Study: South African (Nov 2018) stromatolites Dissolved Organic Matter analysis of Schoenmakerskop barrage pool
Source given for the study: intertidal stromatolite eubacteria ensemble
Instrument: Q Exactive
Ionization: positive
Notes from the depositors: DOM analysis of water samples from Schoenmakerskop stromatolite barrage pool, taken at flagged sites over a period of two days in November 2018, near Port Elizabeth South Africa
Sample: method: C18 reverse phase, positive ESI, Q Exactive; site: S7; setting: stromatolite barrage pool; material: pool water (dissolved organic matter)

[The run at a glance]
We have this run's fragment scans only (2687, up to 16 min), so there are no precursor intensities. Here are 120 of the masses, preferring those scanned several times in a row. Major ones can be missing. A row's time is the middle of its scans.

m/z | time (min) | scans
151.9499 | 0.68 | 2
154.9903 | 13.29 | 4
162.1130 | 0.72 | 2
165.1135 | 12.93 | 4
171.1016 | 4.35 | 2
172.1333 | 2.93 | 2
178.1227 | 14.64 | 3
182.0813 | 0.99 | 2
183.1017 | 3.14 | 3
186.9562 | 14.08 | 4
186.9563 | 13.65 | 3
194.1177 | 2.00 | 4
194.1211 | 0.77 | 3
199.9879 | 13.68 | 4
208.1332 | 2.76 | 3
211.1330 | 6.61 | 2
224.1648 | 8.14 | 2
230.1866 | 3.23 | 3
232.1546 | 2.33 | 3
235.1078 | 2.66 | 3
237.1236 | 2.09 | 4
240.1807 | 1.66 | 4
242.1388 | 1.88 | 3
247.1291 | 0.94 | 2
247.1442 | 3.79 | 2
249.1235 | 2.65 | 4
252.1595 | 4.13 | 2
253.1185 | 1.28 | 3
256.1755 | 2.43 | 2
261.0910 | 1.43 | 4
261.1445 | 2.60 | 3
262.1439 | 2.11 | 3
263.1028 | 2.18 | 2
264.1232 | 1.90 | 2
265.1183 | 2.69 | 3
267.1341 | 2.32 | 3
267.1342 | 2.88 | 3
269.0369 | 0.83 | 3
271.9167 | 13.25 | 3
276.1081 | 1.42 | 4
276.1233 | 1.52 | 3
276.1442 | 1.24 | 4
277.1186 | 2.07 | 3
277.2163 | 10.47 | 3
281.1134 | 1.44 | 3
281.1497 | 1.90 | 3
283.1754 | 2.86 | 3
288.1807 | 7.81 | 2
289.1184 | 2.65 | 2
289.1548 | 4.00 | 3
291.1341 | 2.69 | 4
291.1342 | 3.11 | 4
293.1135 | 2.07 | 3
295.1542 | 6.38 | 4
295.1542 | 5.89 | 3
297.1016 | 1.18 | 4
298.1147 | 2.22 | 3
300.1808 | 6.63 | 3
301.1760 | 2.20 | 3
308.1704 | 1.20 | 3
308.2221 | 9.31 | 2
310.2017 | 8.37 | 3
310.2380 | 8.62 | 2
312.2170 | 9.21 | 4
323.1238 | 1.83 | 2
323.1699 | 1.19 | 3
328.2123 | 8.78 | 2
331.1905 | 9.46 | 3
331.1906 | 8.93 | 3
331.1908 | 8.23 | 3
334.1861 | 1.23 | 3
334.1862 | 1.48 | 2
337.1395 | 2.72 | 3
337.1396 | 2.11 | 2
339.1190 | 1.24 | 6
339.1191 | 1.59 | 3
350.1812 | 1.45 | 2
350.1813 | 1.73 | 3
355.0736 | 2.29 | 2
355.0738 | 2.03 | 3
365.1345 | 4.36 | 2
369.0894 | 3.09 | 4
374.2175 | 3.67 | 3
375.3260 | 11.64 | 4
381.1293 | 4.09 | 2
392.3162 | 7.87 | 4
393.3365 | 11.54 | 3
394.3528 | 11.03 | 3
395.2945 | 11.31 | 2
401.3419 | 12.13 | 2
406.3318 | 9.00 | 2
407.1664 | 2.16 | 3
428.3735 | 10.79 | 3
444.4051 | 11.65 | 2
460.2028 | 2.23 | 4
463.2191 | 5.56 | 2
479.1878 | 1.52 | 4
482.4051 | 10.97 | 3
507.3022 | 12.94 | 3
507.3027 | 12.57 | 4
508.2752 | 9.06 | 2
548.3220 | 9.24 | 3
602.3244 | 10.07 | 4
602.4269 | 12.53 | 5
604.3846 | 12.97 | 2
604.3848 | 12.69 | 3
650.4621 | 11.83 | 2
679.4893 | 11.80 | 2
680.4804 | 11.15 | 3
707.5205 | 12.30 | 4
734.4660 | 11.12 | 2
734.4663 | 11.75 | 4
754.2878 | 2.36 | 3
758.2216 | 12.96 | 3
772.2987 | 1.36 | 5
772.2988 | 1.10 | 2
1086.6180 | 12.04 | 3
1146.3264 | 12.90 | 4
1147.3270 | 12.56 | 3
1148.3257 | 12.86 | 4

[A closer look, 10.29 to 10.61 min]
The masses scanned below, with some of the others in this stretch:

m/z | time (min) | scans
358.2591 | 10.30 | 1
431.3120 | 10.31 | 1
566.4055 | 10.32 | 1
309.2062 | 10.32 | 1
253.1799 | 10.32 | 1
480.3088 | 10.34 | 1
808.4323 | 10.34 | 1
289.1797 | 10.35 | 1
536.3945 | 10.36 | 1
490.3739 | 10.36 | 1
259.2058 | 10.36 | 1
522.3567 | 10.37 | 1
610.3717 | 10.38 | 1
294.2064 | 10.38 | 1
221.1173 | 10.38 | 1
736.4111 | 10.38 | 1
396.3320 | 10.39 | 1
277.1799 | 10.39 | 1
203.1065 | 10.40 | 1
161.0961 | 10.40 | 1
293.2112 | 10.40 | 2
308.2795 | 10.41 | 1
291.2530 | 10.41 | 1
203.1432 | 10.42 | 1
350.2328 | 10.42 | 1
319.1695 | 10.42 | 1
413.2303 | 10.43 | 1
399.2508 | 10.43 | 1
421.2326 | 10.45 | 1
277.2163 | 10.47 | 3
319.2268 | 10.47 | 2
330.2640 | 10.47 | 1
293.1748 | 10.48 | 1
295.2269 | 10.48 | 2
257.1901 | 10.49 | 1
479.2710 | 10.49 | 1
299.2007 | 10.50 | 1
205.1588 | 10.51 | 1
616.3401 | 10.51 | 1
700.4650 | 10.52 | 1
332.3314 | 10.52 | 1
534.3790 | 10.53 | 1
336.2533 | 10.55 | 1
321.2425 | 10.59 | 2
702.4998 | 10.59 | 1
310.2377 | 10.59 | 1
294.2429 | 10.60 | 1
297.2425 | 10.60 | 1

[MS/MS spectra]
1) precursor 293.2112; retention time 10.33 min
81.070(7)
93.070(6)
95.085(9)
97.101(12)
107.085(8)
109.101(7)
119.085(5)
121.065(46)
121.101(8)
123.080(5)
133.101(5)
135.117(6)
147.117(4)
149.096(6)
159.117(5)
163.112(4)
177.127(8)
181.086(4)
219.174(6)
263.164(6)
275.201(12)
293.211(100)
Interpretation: Ion C18H29O3+, likely [M+H]+ of C18H28O3; structure open.
Assigned peaks: m/z 81.070 C6H9+ | m/z 93.070 C7H9+ | m/z 95.085 C7H11+ | m/z 97.101 C7H13+ | m/z 107.085 C8H11+ | m/z 109.101 C8H13+ | m/z 119.085 C9H11+ | m/z 121.065 C8H9O+ | m/z 135.117 C10H15+ | m/z 147.117 C11H15+ | m/z 149.096 C10H13O+ | m/z 159.117 C12H15+ | m/z 163.112 C11H15O+ | m/z 177.127 C12H17O+ | m/z 181.086 C10H13O3+ | m/z 219.174 C15H23O+ loss of C3H6O2 | m/z 263.164 C16H23O3+ loss of C2H6 | m/z 275.201 C18H27O2+ loss of H2O | m/z 293.211 C18H29O3+ (precursor)

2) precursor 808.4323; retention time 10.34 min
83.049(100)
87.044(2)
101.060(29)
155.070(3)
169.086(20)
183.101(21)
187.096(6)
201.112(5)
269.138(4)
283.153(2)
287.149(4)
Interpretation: Ion C38H66NO17+, likely [M+NH4]+ of C38H62O17; structure open.
Assigned peaks: m/z 83.049 C5H7O+ | m/z 101.060 C5H9O2+ | m/z 169.086 C9H13O3+ | m/z 183.101 C10H15O3+ | m/z 187.096 C9H15O4+ | m/z 201.112 C10H17O4+

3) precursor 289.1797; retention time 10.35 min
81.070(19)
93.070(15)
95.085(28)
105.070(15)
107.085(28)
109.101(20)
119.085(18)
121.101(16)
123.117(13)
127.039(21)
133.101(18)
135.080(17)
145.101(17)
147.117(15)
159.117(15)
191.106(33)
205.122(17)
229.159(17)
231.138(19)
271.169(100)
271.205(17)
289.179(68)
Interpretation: Ion formula C18H25O3+; adduct and structure open.
Assigned peaks: m/z 81.070 C6H9+ | m/z 93.070 C7H9+ | m/z 95.085 C7H11+ | m/z 105.070 C8H9+ | m/z 107.085 C8H11+ | m/z 109.101 C8H13+ | m/z 119.085 C9H11+ | m/z 123.117 C9H15+ | m/z 127.039 C6H7O3+ | m/z 147.117 C11H15+ | m/z 159.117 C12H15+ | m/z 191.106 C12H15O2+ loss of C6H10O | m/z 205.122 C13H17O2+ loss of C5H8O | m/z 229.159 C16H21O+ loss of C2H4O2 | m/z 231.138 C15H19O2+ loss of C3H6O | m/z 271.169 C18H23O2+ loss of H2O | m/z 289.179 C18H25O3+ (precursor)

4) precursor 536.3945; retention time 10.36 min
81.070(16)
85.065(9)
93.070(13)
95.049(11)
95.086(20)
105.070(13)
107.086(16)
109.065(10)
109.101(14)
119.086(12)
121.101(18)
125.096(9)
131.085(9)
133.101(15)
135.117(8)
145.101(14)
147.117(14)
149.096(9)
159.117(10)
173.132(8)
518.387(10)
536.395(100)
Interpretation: Ion formula C31H54NO6+; adduct and structure open.
Assigned peaks: m/z 81.070 C6H9+ | m/z 85.065 C5H9O+ | m/z 93.070 C7H9+ | m/z 95.049 C6H7O+ | m/z 95.086 C7H11+ | m/z 105.070 C8H9+ | m/z 107.086 C8H11+ | m/z 109.065 C7H9O+ | m/z 109.101 C8H13+ | m/z 119.086 C9H11+ | m/z 125.096 C8H13O+ | m/z 131.085 C10H11+ | m/z 135.117 C10H15+ | m/z 147.117 C11H15+ | m/z 149.096 C10H13O+ | m/z 159.117 C12H15+ | m/z 173.132 C13H17+ | m/z 536.395 C31H54NO6+ (precursor)

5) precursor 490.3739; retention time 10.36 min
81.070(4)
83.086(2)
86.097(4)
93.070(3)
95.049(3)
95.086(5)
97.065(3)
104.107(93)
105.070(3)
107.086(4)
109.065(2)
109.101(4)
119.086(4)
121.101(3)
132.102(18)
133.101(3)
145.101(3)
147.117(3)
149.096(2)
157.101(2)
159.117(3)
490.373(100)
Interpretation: [M+H]+ of C26H51NO7; probably LDGCC 16:0, CCCCCCCCCCCCCCCC(=O)OCC(O)COC(OCC[N+](C)(C)C)C(=O)[O-] or a near isomer.
Assigned peaks: m/z 81.070 C6H9+ | m/z 95.086 C7H11+ | m/z 104.107 C5H14NO+ | m/z 107.086 C8H11+ | m/z 109.101 C8H13+ | m/z 132.102 C6H14NO2+ | m/z 490.373 C26H52NO7+ (precursor)

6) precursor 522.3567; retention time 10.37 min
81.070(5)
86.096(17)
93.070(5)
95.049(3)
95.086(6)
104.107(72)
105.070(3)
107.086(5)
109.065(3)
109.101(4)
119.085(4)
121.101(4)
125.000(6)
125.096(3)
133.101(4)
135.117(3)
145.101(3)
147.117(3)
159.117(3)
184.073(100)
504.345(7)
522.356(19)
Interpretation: Level 3: LPC 18:1 | C26H52NO7P | [M+H]+. Double-bond position and branching are not determined.
Assigned peaks: m/z 81.070 C6H9+ | m/z 86.096 C5H12N+ | m/z 93.070 C7H9+ | m/z 95.086 C7H11+ | m/z 104.107 C5H14NO+ | m/z 107.086 C8H11+ | m/z 109.101 C8H13+ | m/z 119.085 C9H11+ | m/z 125.000 C2H6O4P+ | m/z 184.073 C5H15NO4P+ | m/z 504.345 C26H51NO6P+ loss of H2O | m/z 522.356 C26H53NO7P+ (precursor)

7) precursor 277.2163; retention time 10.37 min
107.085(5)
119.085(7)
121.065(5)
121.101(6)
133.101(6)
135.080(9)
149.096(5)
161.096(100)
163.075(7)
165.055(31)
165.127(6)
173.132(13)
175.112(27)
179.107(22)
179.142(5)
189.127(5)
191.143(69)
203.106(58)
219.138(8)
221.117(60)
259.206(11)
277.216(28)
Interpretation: Ion formula C18H29O2+; adduct and structure open.
Assigned peaks: m/z 107.085 C8H11+ | m/z 119.085 C9H11+ | m/z 121.065 C8H9O+ | m/z 149.096 C10H13O+ | m/z 161.096 C11H13O+ | m/z 163.075 C10H11O2+ | m/z 165.127 C11H17O+ | m/z 173.132 C13H17+ | m/z 175.112 C12H15O+ | m/z 179.107 C11H15O2+ loss of C7H14 | m/z 179.142 C12H19O+ loss of C6H10O | m/z 189.127 C13H17O+ loss of C5H12O | m/z 191.143 C13H19O+ loss of C5H10O | m/z 219.138 C14H19O2+ loss of C4H10 | m/z 259.206 C18H27O+ loss of H2O | m/z 277.216 C18H29O2+ (precursor)

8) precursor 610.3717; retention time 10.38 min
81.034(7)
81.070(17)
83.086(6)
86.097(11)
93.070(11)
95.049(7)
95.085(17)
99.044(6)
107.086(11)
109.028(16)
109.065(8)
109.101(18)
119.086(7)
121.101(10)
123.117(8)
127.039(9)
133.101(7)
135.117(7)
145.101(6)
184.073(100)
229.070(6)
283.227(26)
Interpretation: Ion formula C29H57NO10P+; adduct and structure open. Class: Glycerophospholipids.
Assigned peaks: m/z 81.034 C5H5O+ | m/z 81.070 C6H9+ | m/z 83.086 C6H11+ | m/z 86.097 C5H12N+ | m/z 93.070 C7H9+ | m/z 95.049 C6H7O+ | m/z 95.085 C7H11+ | m/z 99.044 C5H7O2+ | m/z 107.086 C8H11+ | m/z 109.028 C6H5O2+ | m/z 109.065 C7H9O+ | m/z 109.101 C8H13+ | m/z 119.086 C9H11+ | m/z 123.117 C9H15+ | m/z 127.039 C6H7O3+ | m/z 135.117 C10H15+ | m/z 184.073 C5H15NO4P+ | m/z 229.070 C10H13O6+ | m/z 283.227 C17H31O3+

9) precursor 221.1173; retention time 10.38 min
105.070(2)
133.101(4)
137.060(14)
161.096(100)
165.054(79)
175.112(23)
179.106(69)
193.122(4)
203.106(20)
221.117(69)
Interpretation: Ion formula C13H17O3+; adduct and structure open.
Assigned peaks: m/z 137.060 C8H9O2+ loss of C5H8O | m/z 161.096 C11H13O+ loss of C2H4O2 | m/z 165.054 C9H9O3+ loss of C4H8 | m/z 175.112 C12H15O+ loss of CH2O2 | m/z 179.106 C11H15O2+ loss of C2H2O | m/z 193.122 C12H17O2+ loss of CO | m/z 203.106 C13H15O2+ loss of H2O | m/z 221.117 C13H17O3+ (precursor)

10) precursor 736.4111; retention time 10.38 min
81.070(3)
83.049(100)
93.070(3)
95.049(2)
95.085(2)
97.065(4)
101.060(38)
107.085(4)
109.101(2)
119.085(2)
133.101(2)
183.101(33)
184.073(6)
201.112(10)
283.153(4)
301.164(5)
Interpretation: Tentative formulas, best first: C35H62NO15+ 0.76. Top candidate: [M+NH4]+ of C35H58O15. Assuming C35H62NO15+: peaks explained: 301.164 C15H25O6+, 283.153 C15H23O5+, 201.112 C10H17O4+, 183.101 C10H15O3+, 101.060 C5H9O2+, 83.049 C5H7O+.

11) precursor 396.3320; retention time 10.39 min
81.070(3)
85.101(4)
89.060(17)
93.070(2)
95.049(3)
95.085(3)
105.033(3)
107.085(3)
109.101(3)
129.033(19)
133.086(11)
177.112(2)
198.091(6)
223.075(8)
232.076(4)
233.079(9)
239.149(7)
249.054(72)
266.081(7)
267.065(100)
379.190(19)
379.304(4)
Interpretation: Ion formula C20H46NO6+; adduct and structure open. A better scan would help confirm this. Some main peaks are unassigned, so the spectrum may be mixed.

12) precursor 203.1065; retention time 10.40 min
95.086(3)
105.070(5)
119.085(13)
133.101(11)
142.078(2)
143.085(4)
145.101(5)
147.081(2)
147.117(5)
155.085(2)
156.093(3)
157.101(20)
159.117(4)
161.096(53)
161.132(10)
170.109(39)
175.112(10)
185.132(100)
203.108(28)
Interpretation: Ion formula C13H15O2+; adduct and structure open.

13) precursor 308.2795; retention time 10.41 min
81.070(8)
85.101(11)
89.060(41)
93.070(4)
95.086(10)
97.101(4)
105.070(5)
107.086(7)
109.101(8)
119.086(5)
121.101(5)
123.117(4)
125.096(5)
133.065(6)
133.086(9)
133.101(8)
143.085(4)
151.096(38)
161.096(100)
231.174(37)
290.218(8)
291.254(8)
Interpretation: Best ion formula, uncertain: C16H38NO4+.

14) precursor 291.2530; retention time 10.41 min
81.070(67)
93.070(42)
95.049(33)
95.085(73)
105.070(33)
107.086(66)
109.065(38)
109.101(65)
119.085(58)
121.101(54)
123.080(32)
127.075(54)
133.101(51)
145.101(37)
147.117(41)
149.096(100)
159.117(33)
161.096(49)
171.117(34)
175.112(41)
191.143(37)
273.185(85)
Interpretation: Best ion formula, uncertain: C16H35O4+. A better scan would help confirm this.

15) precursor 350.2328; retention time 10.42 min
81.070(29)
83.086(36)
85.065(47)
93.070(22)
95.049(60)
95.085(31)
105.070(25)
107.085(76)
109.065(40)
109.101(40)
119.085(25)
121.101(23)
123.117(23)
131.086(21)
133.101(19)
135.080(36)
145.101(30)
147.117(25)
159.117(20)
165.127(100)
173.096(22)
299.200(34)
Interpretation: Ion formula C20H32NO4+; adduct and structure open.
Assigned peaks: m/z 81.070 C6H9+ | m/z 83.086 C6H11+ | m/z 85.065 C5H9O+ | m/z 93.070 C7H9+ | m/z 95.049 C6H7O+ | m/z 95.085 C7H11+ | m/z 105.070 C8H9+ | m/z 107.085 C8H11+ | m/z 109.065 C7H9O+ | m/z 109.101 C8H13+ | m/z 119.085 C9H11+ | m/z 123.117 C9H15+ | m/z 131.086 C10H11+ | m/z 147.117 C11H15+ | m/z 159.117 C12H15+ | m/z 165.127 C11H17O+ | m/z 173.096 C12H13O+

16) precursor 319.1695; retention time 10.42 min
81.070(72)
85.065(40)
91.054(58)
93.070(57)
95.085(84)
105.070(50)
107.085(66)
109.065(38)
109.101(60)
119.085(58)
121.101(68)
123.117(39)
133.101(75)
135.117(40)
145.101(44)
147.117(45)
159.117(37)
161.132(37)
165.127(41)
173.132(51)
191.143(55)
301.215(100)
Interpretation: Small ions: 173.132 C13H17+, 165.127 C11H17O+, 161.132 C12H17+, 159.117 C12H15+, 147.117 C11H15+, 135.117 C10H15+, 123.117 C9H15+, 119.085 C9H11+, 109.101 C8H13+, 109.065 C7H9O+, 107.085 C8H11+, 105.070 C8H9+, 95.085 C7H11+, 93.070 C7H9+, 91.054 C7H7+, 85.065 C5H9O+, 81.070 C6H9+. Often a marker: 91.054 (benzyl or tropylium); isomers are possible.

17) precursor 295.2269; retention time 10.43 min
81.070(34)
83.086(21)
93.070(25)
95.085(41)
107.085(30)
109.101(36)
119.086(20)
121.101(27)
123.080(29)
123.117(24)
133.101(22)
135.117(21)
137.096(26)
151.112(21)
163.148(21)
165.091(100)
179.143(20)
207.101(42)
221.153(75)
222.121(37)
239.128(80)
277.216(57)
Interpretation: Ion formula C18H31O3+; adduct and structure open.
Assigned peaks: m/z 81.070 C6H9+ | m/z 83.086 C6H11+ | m/z 93.070 C7H9+ | m/z 95.085 C7H11+ | m/z 107.085 C8H11+ | m/z 109.101 C8H13+ | m/z 119.086 C9H11+ | m/z 123.117 C9H15+ | m/z 135.117 C10H15+ | m/z 137.096 C9H13O+ | m/z 151.112 C10H15O+ | m/z 163.148 C12H19+ | m/z 165.091 C10H13O2+ | m/z 179.143 C12H19O+ | m/z 221.153 C14H21O2+ loss of C4H10O | m/z 277.216 C18H29O2+ loss of H2O

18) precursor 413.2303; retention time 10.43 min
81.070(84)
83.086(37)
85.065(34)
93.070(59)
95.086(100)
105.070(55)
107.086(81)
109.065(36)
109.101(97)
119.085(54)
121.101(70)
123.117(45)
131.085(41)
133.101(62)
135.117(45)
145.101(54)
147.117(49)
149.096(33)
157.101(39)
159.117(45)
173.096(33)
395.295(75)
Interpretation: Ion C18H38O8P+, likely [M+H]+ of C18H37O8P; structure open. A better scan would help confirm this.
Assigned peaks: m/z 81.070 C6H9+ | m/z 83.086 C6H11+ | m/z 85.065 C5H9O+ | m/z 93.070 C7H9+ | m/z 95.086 C7H11+ | m/z 105.070 C8H9+ | m/z 107.086 C8H11+ | m/z 109.065 C7H9O+ | m/z 109.101 C8H13+ | m/z 119.085 C9H11+ | m/z 123.117 C9H15+ | m/z 131.085 C10H11+ | m/z 135.117 C10H15+ | m/z 147.117 C11H15+ | m/z 149.096 C10H13O+ | m/z 157.101 C12H13+ | m/z 159.117 C12H15+ | m/z 173.096 C12H13O+
Possible structures for C18H37O8P [M+H]+ (probability): CCCCOCCOP(=O)(OCCOCCCC)OCC(=O)OCCCC (in silico): 0.14 | none of these: 0.86

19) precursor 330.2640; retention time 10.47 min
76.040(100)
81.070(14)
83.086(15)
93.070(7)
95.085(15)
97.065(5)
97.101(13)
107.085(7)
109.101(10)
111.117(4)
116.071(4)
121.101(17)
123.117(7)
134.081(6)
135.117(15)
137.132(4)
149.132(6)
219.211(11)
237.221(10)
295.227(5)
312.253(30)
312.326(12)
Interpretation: [M+H]+ of C18H35NO4. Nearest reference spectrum 3-hydroxyhexadecanoyl glycine, CCCCCCCCCCCCCC(O)CC(=O)NCC(=O)O; the fit is partial, so an isomer is as likely. Chain, branch and double-bond positions are not determined.
Assigned peaks: m/z 76.040 C2H6NO2+ | m/z 81.070 C6H9+ | m/z 83.086 C6H11+ | m/z 93.070 C7H9+ | m/z 95.085 C7H11+ | m/z 97.065 C6H9O+ | m/z 97.101 C7H13+ | m/z 107.085 C8H11+ | m/z 109.101 C8H13+ | m/z 111.117 C8H15+ | m/z 123.117 C9H15+ | m/z 135.117 C10H15+ | m/z 137.132 C10H17+ | m/z 149.132 C11H17+ | m/z 219.211 C16H27+ | m/z 237.221 C16H29O+ loss of C2H7NO3 | m/z 312.253 C18H34NO3+ loss of H2O

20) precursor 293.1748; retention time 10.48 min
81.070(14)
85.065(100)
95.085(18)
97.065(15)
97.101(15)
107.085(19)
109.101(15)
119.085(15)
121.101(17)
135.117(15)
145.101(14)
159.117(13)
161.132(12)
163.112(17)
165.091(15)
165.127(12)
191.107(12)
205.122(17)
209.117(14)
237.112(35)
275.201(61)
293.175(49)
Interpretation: Ion formula C17H25O4+; adduct and structure open.
Assigned peaks: m/z 81.070 C6H9+ | m/z 85.065 C5H9O+ | m/z 95.085 C7H11+ | m/z 97.065 C6H9O+ | m/z 97.101 C7H13+ | m/z 107.085 C8H11+ | m/z 109.101 C8H13+ | m/z 119.085 C9H11+ | m/z 135.117 C10H15+ | m/z 159.117 C12H15+ | m/z 161.132 C12H17+ | m/z 163.112 C11H15O+ | m/z 165.091 C10H13O2+ | m/z 165.127 C11H17O+ | m/z 191.107 C12H15O2+ | m/z 205.122 C13H17O2+ loss of C4H8O2 | m/z 209.117 C12H17O3+ loss of C5H8O | m/z 237.112 C13H17O4+ loss of C4H8 | m/z 293.175 C17H25O4+ (precursor)

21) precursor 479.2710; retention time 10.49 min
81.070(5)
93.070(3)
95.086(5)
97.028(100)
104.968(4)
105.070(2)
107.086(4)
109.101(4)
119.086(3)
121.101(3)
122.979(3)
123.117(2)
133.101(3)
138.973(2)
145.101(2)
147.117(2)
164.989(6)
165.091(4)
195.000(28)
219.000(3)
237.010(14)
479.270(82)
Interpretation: Small ions: 97.028 C5H5O2+. Tentative formulas, best first: C30H40O3P+ 0.37; C20H39N4O9+ 0.28.

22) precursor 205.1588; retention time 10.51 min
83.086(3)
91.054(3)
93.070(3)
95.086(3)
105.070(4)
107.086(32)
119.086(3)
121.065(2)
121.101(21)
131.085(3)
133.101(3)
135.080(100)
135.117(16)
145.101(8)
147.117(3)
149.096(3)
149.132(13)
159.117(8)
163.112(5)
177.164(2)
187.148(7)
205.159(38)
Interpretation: Ion formula C14H21O+; adduct and structure open.
Assigned peaks: m/z 107.086 C8H11+ loss of C6H10O | m/z 135.117 C10H15+ loss of C4H6O | m/z 149.132 C11H17+ loss of C3H4O | m/z 159.117 C12H15+ loss of C2H6O | m/z 163.112 C11H15O+ loss of C3H6 | m/z 187.148 C14H19+ loss of H2O | m/z 205.159 C14H21O+ (precursor)

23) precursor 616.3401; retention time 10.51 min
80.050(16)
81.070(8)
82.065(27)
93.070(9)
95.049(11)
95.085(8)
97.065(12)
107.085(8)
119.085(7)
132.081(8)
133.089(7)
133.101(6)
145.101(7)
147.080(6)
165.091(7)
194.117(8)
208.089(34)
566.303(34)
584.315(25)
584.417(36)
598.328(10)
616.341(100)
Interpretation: Mass differences fit H2O to 598.328, CH4O to 584.315. Small ions: 132.081 C9H10N+, 119.085 C9H11+, 107.085 C8H11+, 97.065 C6H9O+, 95.085 C7H11+, 95.049 C6H7O+, 93.070 C7H9+, 82.065 C5H8N+, 81.070 C6H9+, 80.050 C5H6N+.

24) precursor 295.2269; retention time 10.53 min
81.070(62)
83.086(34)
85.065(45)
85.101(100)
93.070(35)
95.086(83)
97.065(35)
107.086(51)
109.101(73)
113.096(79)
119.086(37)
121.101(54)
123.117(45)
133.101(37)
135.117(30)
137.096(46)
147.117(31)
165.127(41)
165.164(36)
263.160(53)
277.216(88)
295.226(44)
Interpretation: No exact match. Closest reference: FA 18:2 ([M+H-H2O]+ 263.2369), shifted by +31.9898 (+O2). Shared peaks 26, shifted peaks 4. Ion formula C18H31O3+. The scaffold is a hypothesis.
Assigned peaks: m/z 81.070 C6H9+ | m/z 83.086 C6H11+ | m/z 85.065 C5H9O+ | m/z 85.101 C6H13+ | m/z 93.070 C7H9+ | m/z 95.086 C7H11+ | m/z 97.065 C6H9O+ | m/z 107.086 C8H11+ | m/z 109.101 C8H13+ | m/z 113.096 C7H13O+ | m/z 119.086 C9H11+ | m/z 123.117 C9H15+ | m/z 135.117 C10H15+ | m/z 137.096 C9H13O+ | m/z 147.117 C11H15+ | m/z 165.164 C12H21+ | m/z 277.216 C18H29O2+ loss of H2O | m/z 295.226 C18H31O3+ (precursor)

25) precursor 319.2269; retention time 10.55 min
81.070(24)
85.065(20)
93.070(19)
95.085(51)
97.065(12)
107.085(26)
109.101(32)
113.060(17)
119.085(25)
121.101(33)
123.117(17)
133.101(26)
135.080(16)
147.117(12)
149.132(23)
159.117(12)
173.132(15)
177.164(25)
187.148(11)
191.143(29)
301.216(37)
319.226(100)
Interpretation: Ion formula C20H31O3+; adduct and structure open.
Assigned peaks: m/z 81.070 C6H9+ | m/z 85.065 C5H9O+ | m/z 93.070 C7H9+ | m/z 95.085 C7H11+ | m/z 97.065 C6H9O+ | m/z 107.085 C8H11+ | m/z 109.101 C8H13+ | m/z 113.060 C6H9O2+ | m/z 119.085 C9H11+ | m/z 123.117 C9H15+ | m/z 147.117 C11H15+ | m/z 149.132 C11H17+ | m/z 159.117 C12H15+ | m/z 173.132 C13H17+ | m/z 177.164 C13H21+ | m/z 187.148 C14H19+ | m/z 191.143 C13H19O+ | m/z 301.216 C20H29O2+ loss of H2O | m/z 319.226 C20H31O3+ (precursor)

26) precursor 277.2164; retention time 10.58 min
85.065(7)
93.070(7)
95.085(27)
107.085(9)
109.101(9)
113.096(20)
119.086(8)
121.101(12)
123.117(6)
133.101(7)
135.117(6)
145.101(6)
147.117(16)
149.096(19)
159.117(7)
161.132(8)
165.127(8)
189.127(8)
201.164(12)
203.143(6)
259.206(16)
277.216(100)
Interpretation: Ion formula C18H29O2+; adduct and structure open.
Assigned peaks: m/z 85.065 C5H9O+ | m/z 93.070 C7H9+ | m/z 95.085 C7H11+ | m/z 107.085 C8H11+ | m/z 109.101 C8H13+ | m/z 113.096 C7H13O+ | m/z 119.086 C9H11+ | m/z 123.117 C9H15+ | m/z 135.117 C10H15+ | m/z 147.117 C11H15+ | m/z 149.096 C10H13O+ | m/z 159.117 C12H15+ | m/z 161.132 C12H17+ | m/z 165.127 C11H17O+ | m/z 189.127 C13H17O+ loss of C5H12O | m/z 201.164 C15H21+ loss of C3H8O2 | m/z 203.143 C14H19O+ loss of C4H10O | m/z 259.206 C18H27O+ loss of H2O | m/z 277.216 C18H29O2+ (precursor)

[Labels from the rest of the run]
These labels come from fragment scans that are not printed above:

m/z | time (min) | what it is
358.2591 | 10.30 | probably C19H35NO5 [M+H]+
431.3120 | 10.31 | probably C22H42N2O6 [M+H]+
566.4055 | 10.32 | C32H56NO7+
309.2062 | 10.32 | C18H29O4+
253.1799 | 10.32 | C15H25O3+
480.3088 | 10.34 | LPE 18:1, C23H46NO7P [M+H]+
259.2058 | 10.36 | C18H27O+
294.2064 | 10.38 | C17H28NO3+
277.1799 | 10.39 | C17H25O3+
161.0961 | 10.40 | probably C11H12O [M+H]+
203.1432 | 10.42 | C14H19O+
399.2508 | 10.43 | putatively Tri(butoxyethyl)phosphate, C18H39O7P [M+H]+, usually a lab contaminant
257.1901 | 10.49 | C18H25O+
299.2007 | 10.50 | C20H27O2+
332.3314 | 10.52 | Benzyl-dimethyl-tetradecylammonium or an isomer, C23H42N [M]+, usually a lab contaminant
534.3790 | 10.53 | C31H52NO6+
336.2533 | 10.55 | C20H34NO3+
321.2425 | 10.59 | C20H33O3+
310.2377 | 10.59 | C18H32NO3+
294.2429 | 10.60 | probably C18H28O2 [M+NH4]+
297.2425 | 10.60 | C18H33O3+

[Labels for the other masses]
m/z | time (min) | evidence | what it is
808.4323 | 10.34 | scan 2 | probably C38H62O17 [M+NH4]+
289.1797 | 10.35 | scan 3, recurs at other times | C18H25O3+ (perhaps background, or a peak's tail)
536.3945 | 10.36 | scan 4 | C31H54NO6+
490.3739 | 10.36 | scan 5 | likely LDGCC 16:0 or an isomer, C26H51NO7 [M+H]+
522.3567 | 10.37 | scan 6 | LPC 18:1, C26H52NO7P [M+H]+
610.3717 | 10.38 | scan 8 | C29H57NO10P+
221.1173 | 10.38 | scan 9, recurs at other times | C13H17O3+ (perhaps background, or a peak's tail)
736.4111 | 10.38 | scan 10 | unknown
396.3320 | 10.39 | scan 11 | probably C20H46NO6+ (the spectrum may be mixed)
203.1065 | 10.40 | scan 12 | probably C13H15O2+
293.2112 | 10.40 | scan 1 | probably C18H28O3 [M+H]+
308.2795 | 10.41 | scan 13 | tentatively C16H38NO4+
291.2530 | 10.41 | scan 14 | tentatively C16H35O4+
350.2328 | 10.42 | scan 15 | C20H32NO4+
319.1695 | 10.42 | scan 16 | unknown
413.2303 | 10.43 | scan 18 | probably C18H37O8P [M+H]+
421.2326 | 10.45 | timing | probably [M+Na]+ of the molecule that gives 399.2508 (putatively Tri(butoxyethyl)phosphate), usually a lab contaminant
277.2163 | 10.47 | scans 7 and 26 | C18H29O2+
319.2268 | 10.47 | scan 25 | C20H31O3+
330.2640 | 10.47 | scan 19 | tentatively 3-hydroxyhexadecanoyl glycine or an isomer, C18H35NO4 [M+H]+
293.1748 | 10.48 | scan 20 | C17H25O4+
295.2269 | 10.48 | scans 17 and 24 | C18H31O3+
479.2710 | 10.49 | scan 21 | unknown
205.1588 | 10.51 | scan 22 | C14H21O+
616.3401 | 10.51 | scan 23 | unknown
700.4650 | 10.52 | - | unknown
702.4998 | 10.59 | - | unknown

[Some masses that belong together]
- At 10.43 min, 2 masses probably come from one molecule, putatively Tri(butoxyethyl)phosphate (C18H39O7P), usually a lab contaminant: 399.2508 [M+H]+ and 421.2326 [M+Na]+.